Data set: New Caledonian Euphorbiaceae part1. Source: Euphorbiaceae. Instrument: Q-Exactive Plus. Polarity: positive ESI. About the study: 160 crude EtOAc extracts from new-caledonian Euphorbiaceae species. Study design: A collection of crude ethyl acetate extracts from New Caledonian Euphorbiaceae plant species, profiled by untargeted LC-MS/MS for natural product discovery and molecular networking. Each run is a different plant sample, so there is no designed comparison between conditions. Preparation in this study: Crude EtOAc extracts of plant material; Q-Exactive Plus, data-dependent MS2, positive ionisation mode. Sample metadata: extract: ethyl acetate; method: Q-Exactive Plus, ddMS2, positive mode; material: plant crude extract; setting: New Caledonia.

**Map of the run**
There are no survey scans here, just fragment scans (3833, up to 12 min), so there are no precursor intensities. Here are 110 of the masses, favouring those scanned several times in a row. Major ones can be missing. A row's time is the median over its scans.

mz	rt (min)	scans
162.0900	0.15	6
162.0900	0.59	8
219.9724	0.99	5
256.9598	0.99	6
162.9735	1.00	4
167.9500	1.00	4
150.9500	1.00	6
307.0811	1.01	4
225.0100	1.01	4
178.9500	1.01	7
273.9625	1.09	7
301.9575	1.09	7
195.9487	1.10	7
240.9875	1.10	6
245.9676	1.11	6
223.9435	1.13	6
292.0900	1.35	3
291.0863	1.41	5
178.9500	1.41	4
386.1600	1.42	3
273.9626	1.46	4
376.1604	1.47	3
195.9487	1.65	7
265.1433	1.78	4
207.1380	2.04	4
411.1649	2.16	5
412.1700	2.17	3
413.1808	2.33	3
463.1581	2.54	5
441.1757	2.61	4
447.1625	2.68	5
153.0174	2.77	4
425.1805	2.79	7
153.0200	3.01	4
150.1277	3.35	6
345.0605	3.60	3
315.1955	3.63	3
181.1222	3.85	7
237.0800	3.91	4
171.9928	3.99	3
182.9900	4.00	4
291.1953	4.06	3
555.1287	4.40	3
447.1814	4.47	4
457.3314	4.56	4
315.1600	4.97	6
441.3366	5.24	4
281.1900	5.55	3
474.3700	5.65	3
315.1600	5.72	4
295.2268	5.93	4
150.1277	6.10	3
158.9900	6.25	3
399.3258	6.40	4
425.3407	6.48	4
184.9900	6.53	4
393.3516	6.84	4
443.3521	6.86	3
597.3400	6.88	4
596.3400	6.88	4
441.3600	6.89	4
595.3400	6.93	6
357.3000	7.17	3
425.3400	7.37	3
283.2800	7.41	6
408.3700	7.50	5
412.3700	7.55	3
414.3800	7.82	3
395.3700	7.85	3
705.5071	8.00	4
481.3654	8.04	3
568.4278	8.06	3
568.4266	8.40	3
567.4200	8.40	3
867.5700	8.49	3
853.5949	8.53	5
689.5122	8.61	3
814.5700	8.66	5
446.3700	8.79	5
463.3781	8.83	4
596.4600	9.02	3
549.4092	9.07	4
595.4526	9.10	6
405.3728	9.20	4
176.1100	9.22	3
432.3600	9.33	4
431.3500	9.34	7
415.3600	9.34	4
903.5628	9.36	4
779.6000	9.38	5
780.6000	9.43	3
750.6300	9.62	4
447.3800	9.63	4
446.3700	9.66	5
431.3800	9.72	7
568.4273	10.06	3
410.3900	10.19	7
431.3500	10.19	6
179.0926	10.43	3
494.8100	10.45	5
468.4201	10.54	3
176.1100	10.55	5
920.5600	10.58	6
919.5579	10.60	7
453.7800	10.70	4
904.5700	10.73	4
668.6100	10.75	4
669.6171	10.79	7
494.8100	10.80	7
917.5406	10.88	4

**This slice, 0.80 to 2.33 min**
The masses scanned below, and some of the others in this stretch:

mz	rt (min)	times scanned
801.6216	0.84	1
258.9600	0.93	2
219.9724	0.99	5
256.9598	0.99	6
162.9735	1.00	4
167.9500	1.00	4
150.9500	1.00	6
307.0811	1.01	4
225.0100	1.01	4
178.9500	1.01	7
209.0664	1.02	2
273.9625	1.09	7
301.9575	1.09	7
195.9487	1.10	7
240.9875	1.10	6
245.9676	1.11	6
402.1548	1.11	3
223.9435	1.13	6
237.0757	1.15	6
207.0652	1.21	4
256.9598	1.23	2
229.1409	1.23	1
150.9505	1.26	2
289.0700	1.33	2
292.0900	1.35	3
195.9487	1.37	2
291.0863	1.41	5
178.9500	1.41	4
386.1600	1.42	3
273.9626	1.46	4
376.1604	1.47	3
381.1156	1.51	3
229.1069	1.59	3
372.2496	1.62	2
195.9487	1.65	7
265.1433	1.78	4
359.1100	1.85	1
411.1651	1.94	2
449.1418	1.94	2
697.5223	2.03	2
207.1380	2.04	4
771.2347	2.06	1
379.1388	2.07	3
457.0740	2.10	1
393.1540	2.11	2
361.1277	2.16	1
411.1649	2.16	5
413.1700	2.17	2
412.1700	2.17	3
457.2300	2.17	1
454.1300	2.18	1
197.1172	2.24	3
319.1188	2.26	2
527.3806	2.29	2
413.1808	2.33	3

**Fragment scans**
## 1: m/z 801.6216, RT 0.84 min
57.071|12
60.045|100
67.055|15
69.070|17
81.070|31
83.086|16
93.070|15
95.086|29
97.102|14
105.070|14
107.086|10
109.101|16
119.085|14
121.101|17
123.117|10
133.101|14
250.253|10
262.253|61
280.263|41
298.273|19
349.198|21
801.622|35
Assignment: Small ions: 123.117 C9H15+, 119.085 C9H11+, 109.101 C8H13+, 107.086 C8H11+, 105.070 C8H9+, 97.102 C7H13+, 95.086 C7H11+, 93.070 C7H9+, 83.086 C6H11+, 81.070 C6H9+, 69.070 C5H9+, 67.055 C5H7+. Formula: undetermined. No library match.

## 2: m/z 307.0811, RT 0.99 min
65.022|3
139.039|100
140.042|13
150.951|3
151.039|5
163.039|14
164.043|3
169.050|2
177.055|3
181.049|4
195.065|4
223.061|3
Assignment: C15H14O7, seen as [M+H]+. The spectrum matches Epigallocatechin, Oc1cc(O)c2c(c1)OC(c1cc(O)c(O)c(O)c1)C(O)C2 (MSI level 2).
Peak assignments: 223.061: C11H11O5+ (loss of C4H4O2); 195.065: C10H11O4+; 181.049: C9H9O4+; 177.055: C10H9O3+; 169.050: C8H9O4+; 163.039: C9H7O3+; 151.039: C8H7O3+; 139.039: C7H7O3+

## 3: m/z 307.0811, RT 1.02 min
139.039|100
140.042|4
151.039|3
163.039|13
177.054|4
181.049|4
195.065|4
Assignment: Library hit: Epigallocatechin; C15H14O7; [M+H]+; Oc1cc(O)c2c(c1)OC(c1cc(O)c(O)c(O)c1)C(O)C2. (Phenylpropanoids and polyketides > Flavonoids).
Peak assignments: 195.065: C10H11O4+; 181.049: C9H9O4+; 177.054: C10H9O3+; 163.039: C9H7O3+; 151.039: C8H7O3+; 139.039: C7H7O3+

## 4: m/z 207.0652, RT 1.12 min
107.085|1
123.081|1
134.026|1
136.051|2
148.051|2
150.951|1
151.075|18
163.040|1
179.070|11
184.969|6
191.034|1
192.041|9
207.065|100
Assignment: Neutral formula C11H10O4 ([M+H]+); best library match Scoparone, SMILES COc1cc2ccc(=O)oc2cc1OC.
Peak assignments: 207.065: precursor; 192.041: C10H8O4+•; 191.034: C10H7O4+ (loss of CH4); 179.070: C10H11O3+ (loss of CO); 163.040: C9H7O3+ (loss of C2H4O); 151.075: C9H11O2+ (loss of C2O2); 136.051: C8H8O2+•

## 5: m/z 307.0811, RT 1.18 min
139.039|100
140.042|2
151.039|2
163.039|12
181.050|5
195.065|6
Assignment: Putatively Epigallocatechin (C15H14O7, [M+H]+): Oc1cc(O)c2c(c1)OC(c1cc(O)c(O)c(O)c1)C(O)C2 Regioisomers cannot be ruled out by MS2.
Peak assignments: 195.065: C10H11O4+; 181.050: C9H9O4+; 163.039: C9H7O3+; 151.039: C8H7O3+; 139.039: C7H7O3+

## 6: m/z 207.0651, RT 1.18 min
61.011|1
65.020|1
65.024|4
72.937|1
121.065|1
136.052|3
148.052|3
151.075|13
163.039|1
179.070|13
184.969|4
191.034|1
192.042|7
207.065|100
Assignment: C11H10O4, [M+H]+: Scoparone or an isomer (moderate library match). COc1cc2ccc(=O)oc2cc1OC. Belongs to Coumarins and derivatives.
Peak assignments: 207.065: precursor; 192.042: C10H8O4+•; 191.034: C10H7O4+ (loss of CH4); 179.070: C10H11O3+ (loss of CO); 163.039: C9H7O3+ (loss of C2H4O); 151.075: C9H11O2+ (loss of C2O2); 148.052: C9H8O2+•; 136.052: C8H8O2+•

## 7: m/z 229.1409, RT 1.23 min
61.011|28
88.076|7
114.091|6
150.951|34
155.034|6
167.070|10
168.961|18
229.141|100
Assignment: Formula: undetermined. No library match.

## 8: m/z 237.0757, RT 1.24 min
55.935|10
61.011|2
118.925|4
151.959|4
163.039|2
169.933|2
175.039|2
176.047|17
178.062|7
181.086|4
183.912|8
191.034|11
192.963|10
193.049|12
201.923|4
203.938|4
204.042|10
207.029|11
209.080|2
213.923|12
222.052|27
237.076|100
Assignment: Tentative: 6,7,8-trimethoxychromen-2-one (C12H12O5, [M+H]+), COc1cc2ccc(=O)oc2c(OC)c1OC, or a close isomer.
Peak assignments: 237.076: precursor; 222.052: C11H10O5+•; 209.080: C11H13O4+ (loss of CO); 207.029: C10H7O5+ (loss of C2H6); 204.042: C11H8O4+•; 193.049: C10H9O4+ (loss of C2H4O); 191.034: C10H7O4+ (loss of C2H6O); 181.086: C10H13O3+ (loss of C2O2); 178.062: C10H10O3+•; 176.047: C10H8O3+•; 175.039: C10H7O3+ (loss of C2H6O2); 163.039: C9H7O3+ (loss of C3H6O2)

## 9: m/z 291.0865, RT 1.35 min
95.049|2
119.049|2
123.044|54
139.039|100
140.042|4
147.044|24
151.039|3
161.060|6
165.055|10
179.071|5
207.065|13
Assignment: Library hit: epicatechin; C15H14O6; [M+H]+; c1c(O)cc(O)c2c1OC(c1ccc(O)c(O)c1)C(O)C2. Ambiguous: 3`,4,4`,5,7-Pentahydroxyflavan (Oc1cc(O)c2c(c1)OC(c1ccc(O)c(O)c1)CC2O) fits too. Belongs to Phenylpropanoids and polyketides > Flavonoids.
Peak assignments: 207.065: C11H11O4+ (loss of C4H4O2); 179.071: C10H11O3+; 165.055: C9H9O3+; 161.060: C10H9O2+; 151.039: C8H7O3+; 147.044: C9H7O2+; 139.039: C7H7O3+; 123.044: C7H7O2+; 119.049: C8H7O+; 95.049: C6H7O+

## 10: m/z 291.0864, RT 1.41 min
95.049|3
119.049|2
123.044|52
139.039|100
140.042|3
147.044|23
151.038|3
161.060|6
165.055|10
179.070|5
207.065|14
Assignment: [M+H]+ of epicatechin (C15H14O6); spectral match. C1c2c(O)cc(O)cc2OC(c2ccc(O)c(O)c2)C1O Alternative with the same formula: 3`,4,4`,5,7-Pentahydroxyflavan (Oc1cc(O)c2c(c1)OC(c1ccc(O)c(O)c1)CC2O). (Phenylpropanoids and polyketides > Flavonoids).
Peak assignments: 207.065: C11H11O4+ (loss of C4H4O2); 179.070: C10H11O3+; 165.055: C9H9O3+; 161.060: C10H9O2+; 151.038: C8H7O3+; 147.044: C9H7O2+; 139.039: C7H7O3+; 123.044: C7H7O2+; 119.049: C8H7O+; 95.049: C6H7O+

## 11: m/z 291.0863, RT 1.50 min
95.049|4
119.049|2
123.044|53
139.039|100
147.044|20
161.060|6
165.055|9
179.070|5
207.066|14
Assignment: Neutral formula C15H14O6 ([M+H]+); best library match epicatechin, SMILES Oc1cc(C2Oc3cc(O)cc(O)c3CC2O)ccc1O. The spectrum does not separate it from 3`,4,4`,5,7-Pentahydroxyflavan (Oc1cc(O)c2c(c1)OC(c1ccc(O)c(O)c1)CC2O).
Peak assignments: 207.066: C11H11O4+ (loss of C4H4O2); 179.070: C10H11O3+; 165.055: C9H9O3+; 161.060: C10H9O2+; 147.044: C9H7O2+; 139.039: C7H7O3+; 123.044: C7H7O2+; 119.049: C8H7O+; 95.049: C6H7O+

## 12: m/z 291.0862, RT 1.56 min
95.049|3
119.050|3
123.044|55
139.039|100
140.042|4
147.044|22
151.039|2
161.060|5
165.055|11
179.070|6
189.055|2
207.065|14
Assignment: epicatechin, C15H14O6, [M+H]+, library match (level 2). SMILES Oc1cc(O)c2c(c1)OC(c1ccc(O)c(O)c1)C(O)C2 Could also be 3`,4,4`,5,7-Pentahydroxyflavan (Oc1cc(O)c2c(c1)OC(c1ccc(O)c(O)c1)CC2O).
Peak assignments: 207.065: C11H11O4+ (loss of C4H4O2); 189.055: C11H9O3+; 179.070: C10H11O3+; 165.055: C9H9O3+; 161.060: C10H9O2+; 151.039: C8H7O3+; 147.044: C9H7O2+; 139.039: C7H7O3+; 123.044: C7H7O2+; 119.050: C8H7O+; 95.049: C6H7O+

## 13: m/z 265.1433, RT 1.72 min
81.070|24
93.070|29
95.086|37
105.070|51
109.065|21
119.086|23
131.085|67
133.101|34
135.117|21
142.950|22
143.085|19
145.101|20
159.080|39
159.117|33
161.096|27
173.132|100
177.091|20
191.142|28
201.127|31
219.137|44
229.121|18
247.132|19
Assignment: [M+H-H2O]+ of C15H22O5. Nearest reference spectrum artemisinin, CC1CCC2C(C)C(=O)OC3OC4(C)CCC1C32OO4; the fit is partial, so an isomer is as likely. Compound class: Lipids and lipid-like molecules > Prenol lipids.
Peak assignments: 219.137: C14H19O2+ (loss of CH2O2); 201.127: C14H17O+ (loss of CH2O2 + H2O); 191.142: C13H19O+ (loss of C2H2O3); 177.091: C11H13O2+ (loss of C4H8O2); 173.132: C13H17+ (loss of C2H4O4); 161.096: C11H13O+; 159.117: C12H15+; 159.080: C11H11O+; 145.101: C11H13+; 143.085: C11H11+; 131.085: C10H11+; 119.086: C9H11+; 109.065: C7H9O+; 105.070: C8H9+; 95.086: C7H11+; 93.070: C7H9+; 81.070: C6H9+

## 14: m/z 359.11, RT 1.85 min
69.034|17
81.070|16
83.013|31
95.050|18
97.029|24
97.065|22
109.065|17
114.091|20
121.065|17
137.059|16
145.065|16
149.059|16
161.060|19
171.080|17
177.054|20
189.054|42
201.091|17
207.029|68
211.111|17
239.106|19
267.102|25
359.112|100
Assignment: Small ions: 171.080 C12H11O+, 121.065 C8H9O+, 114.091 C6H12NO+, 109.065 C7H9O+, 97.065 C6H9O+, 97.029 C5H5O2+, 95.050 C6H7O+, 83.013 C4H3O2+, 81.070 C6H9+, 69.034 C4H5O+. Formula: undetermined. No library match.

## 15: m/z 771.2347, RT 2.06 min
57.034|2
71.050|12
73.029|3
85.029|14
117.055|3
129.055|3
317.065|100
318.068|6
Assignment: Xanthorhamnin, C34H42O20, [M+H]+, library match (level 2). SMILES COc1cc(O)c2c(=O)c(OC3OC(COC4OC(C)C(O)C(OC5OC(C)C(O)C(O)C5O)C4O)C(O)C(O)C3O)c(-c3ccc(O)c(O)c3)oc2c1 The spectrum does not separate it from COc1c(O)cc2oc(-c3ccc(O)cc3)c(OC3OC(COC4OC(C)C(O)C(O)C4O)C(O)C(O)C3OC3OC(C)C(O)C(O)C3O)c(=O)c2c1O.
Peak assignments: 317.065: C16H13O7+; 129.055: C6H9O3+; 117.055: C5H9O3+; 85.029: C4H5O2+; 73.029: C3H5O2+; 71.050: C4H7O+; 57.034: C3H5O+

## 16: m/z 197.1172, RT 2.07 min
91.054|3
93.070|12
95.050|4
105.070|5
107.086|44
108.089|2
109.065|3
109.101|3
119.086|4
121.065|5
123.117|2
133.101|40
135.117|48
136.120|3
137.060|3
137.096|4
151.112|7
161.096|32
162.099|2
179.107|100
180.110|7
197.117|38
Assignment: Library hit: Loliolide; C11H16O3; [M+H]+; CC1(C)CC(O)CC2(C)OC(=O)C=C12.
Peak assignments: 197.117: precursor; 179.107: C11H15O2+ (loss of H2O); 161.096: C11H13O+ (loss of 2 H2O); 151.112: C10H15O+ (loss of CH2O2); 137.096: C9H13O+ (loss of C2H4O2); 137.060: C8H9O2+ (loss of C3H8O); 123.117: C9H15+ (loss of C2H2O3); 121.065: C8H9O+ (loss of C3H8O2); 119.086: C9H11+ (loss of C2H6O3); 109.101: C8H13+ (loss of C3H4O3); 109.065: C7H9O+ (loss of C4H8O2); 107.086: C8H11+ (loss of C3H6O3); 105.070: C8H9+ (loss of C3H8O3); 95.050: C6H7O+; 93.070: C7H9+; 91.054: C7H7+

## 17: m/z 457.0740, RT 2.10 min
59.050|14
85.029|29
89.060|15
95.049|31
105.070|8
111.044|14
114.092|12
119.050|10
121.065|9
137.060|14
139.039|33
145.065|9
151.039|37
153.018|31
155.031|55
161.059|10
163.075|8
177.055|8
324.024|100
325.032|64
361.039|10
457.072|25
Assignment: Small ions: 139.039 C7H7O3+, 121.065 C8H9O+, 114.092 C6H12NO+, 111.044 C6H7O2+, 105.070 C8H9+, 95.049 C6H7O+, 89.060 C4H9O2+, 85.029 C4H5O2+. Formula: undetermined. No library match.

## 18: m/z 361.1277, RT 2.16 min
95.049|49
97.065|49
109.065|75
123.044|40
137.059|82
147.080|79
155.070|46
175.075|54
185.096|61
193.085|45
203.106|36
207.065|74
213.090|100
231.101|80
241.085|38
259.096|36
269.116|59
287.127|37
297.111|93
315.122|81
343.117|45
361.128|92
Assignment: Small ions: 155.070 C8H11O3+, 147.080 C10H11O+, 123.044 C7H7O2+, 109.065 C7H9O+, 97.065 C6H9O+, 95.049 C6H7O+. Formula: undetermined. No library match.

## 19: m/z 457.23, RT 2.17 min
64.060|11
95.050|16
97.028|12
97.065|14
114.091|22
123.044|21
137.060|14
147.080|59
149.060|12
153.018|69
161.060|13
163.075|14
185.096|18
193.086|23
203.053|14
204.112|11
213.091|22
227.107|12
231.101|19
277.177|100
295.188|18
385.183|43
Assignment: Small ions: 114.091 C6H12NO+, 97.065 C6H9O+, 97.028 C5H5O2+, 95.050 C6H7O+. Formula: undetermined. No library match.

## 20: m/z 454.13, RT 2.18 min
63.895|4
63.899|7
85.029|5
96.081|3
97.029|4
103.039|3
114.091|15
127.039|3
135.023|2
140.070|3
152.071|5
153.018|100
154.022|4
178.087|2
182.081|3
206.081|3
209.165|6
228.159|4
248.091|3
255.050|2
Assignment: Small ions: 114.091 C6H12NO+. Formula: undetermined. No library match.

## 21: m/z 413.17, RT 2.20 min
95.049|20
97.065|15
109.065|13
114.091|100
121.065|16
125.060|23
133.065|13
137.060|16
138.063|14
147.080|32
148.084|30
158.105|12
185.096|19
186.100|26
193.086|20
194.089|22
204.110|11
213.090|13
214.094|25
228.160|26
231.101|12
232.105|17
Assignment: Small ions: 147.080 C10H11O+, 125.060 C7H9O2+, 121.065 C8H9O+, 114.091 C6H12NO+, 109.065 C7H9O+, 97.065 C6H9O+, 95.049 C6H7O+. Formula: undetermined. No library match.

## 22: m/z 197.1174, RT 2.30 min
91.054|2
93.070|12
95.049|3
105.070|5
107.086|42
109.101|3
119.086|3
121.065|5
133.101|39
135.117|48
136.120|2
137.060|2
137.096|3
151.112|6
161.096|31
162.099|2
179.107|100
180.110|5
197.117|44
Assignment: Loliolide, C11H16O3, [M+H]+, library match (level 2). SMILES CC1(C)CC(O)CC2(C)OC(=O)C=C12. (Organoheterocyclic compounds > Benzofurans).
Peak assignments: 197.117: precursor; 179.107: C11H15O2+ (loss of H2O); 161.096: C11H13O+ (loss of 2 H2O); 151.112: C10H15O+ (loss of CH2O2); 137.096: C9H13O+ (loss of C2H4O2); 137.060: C8H9O2+ (loss of C3H8O); 121.065: C8H9O+ (loss of C3H8O2); 119.086: C9H11+ (loss of C2H6O3); 109.101: C8H13+ (loss of C3H4O3); 107.086: C8H11+ (loss of C3H6O3); 105.070: C8H9+ (loss of C3H8O3); 95.049: C6H7O+; 93.070: C7H9+; 91.054: C7H7+

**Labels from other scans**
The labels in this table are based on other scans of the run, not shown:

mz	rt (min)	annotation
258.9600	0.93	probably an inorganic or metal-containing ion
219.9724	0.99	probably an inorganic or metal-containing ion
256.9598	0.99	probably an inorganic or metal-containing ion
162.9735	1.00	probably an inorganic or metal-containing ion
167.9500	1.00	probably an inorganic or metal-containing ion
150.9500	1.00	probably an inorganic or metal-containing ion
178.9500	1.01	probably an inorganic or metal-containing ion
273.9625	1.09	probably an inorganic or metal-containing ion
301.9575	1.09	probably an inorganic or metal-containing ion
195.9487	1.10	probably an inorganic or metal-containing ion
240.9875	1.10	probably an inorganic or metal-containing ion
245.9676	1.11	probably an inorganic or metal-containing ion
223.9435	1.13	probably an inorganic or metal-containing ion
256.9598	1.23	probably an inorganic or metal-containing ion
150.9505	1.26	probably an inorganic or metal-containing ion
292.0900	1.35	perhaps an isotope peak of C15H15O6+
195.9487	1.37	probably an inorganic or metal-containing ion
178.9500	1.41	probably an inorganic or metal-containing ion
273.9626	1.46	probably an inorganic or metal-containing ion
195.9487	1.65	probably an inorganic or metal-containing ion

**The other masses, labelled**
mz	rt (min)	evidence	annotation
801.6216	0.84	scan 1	unlabelled
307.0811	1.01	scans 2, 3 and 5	putatively Epigallocatechin, C15H14O7 [M+H]+
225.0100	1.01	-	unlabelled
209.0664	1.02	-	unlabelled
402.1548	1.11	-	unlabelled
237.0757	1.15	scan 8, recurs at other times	tentatively 6,7,8-trimethoxychromen-2-one or an isomer, C12H12O5 [M+H]+ (perhaps background, or a peak's tail)
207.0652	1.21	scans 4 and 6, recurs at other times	putatively Scoparone, C11H10O4 [M+H]+ (perhaps background, or a peak's tail)
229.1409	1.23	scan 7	unlabelled
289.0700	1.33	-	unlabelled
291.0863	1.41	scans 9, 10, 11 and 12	putatively epicatechin or an isomer, C15H14O6 [M+H]+
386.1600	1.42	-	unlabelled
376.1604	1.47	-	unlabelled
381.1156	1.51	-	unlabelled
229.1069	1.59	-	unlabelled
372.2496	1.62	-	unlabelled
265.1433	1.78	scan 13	tentatively artemisinin or an isomer, C15H22O5 [M+H-H2O]+
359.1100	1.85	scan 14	unlabelled
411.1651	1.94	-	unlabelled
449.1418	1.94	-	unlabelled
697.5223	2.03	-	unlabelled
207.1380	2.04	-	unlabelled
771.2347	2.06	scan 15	putatively Xanthorhamnin or an isomer, C34H42O20 [M+H]+
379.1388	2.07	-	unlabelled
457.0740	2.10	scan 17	unlabelled
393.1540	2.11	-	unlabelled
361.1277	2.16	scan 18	unlabelled
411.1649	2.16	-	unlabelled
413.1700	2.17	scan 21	unlabelled
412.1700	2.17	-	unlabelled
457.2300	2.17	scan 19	unlabelled
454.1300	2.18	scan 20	unlabelled
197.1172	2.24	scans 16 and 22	putatively Loliolide, C11H16O3 [M+H]+
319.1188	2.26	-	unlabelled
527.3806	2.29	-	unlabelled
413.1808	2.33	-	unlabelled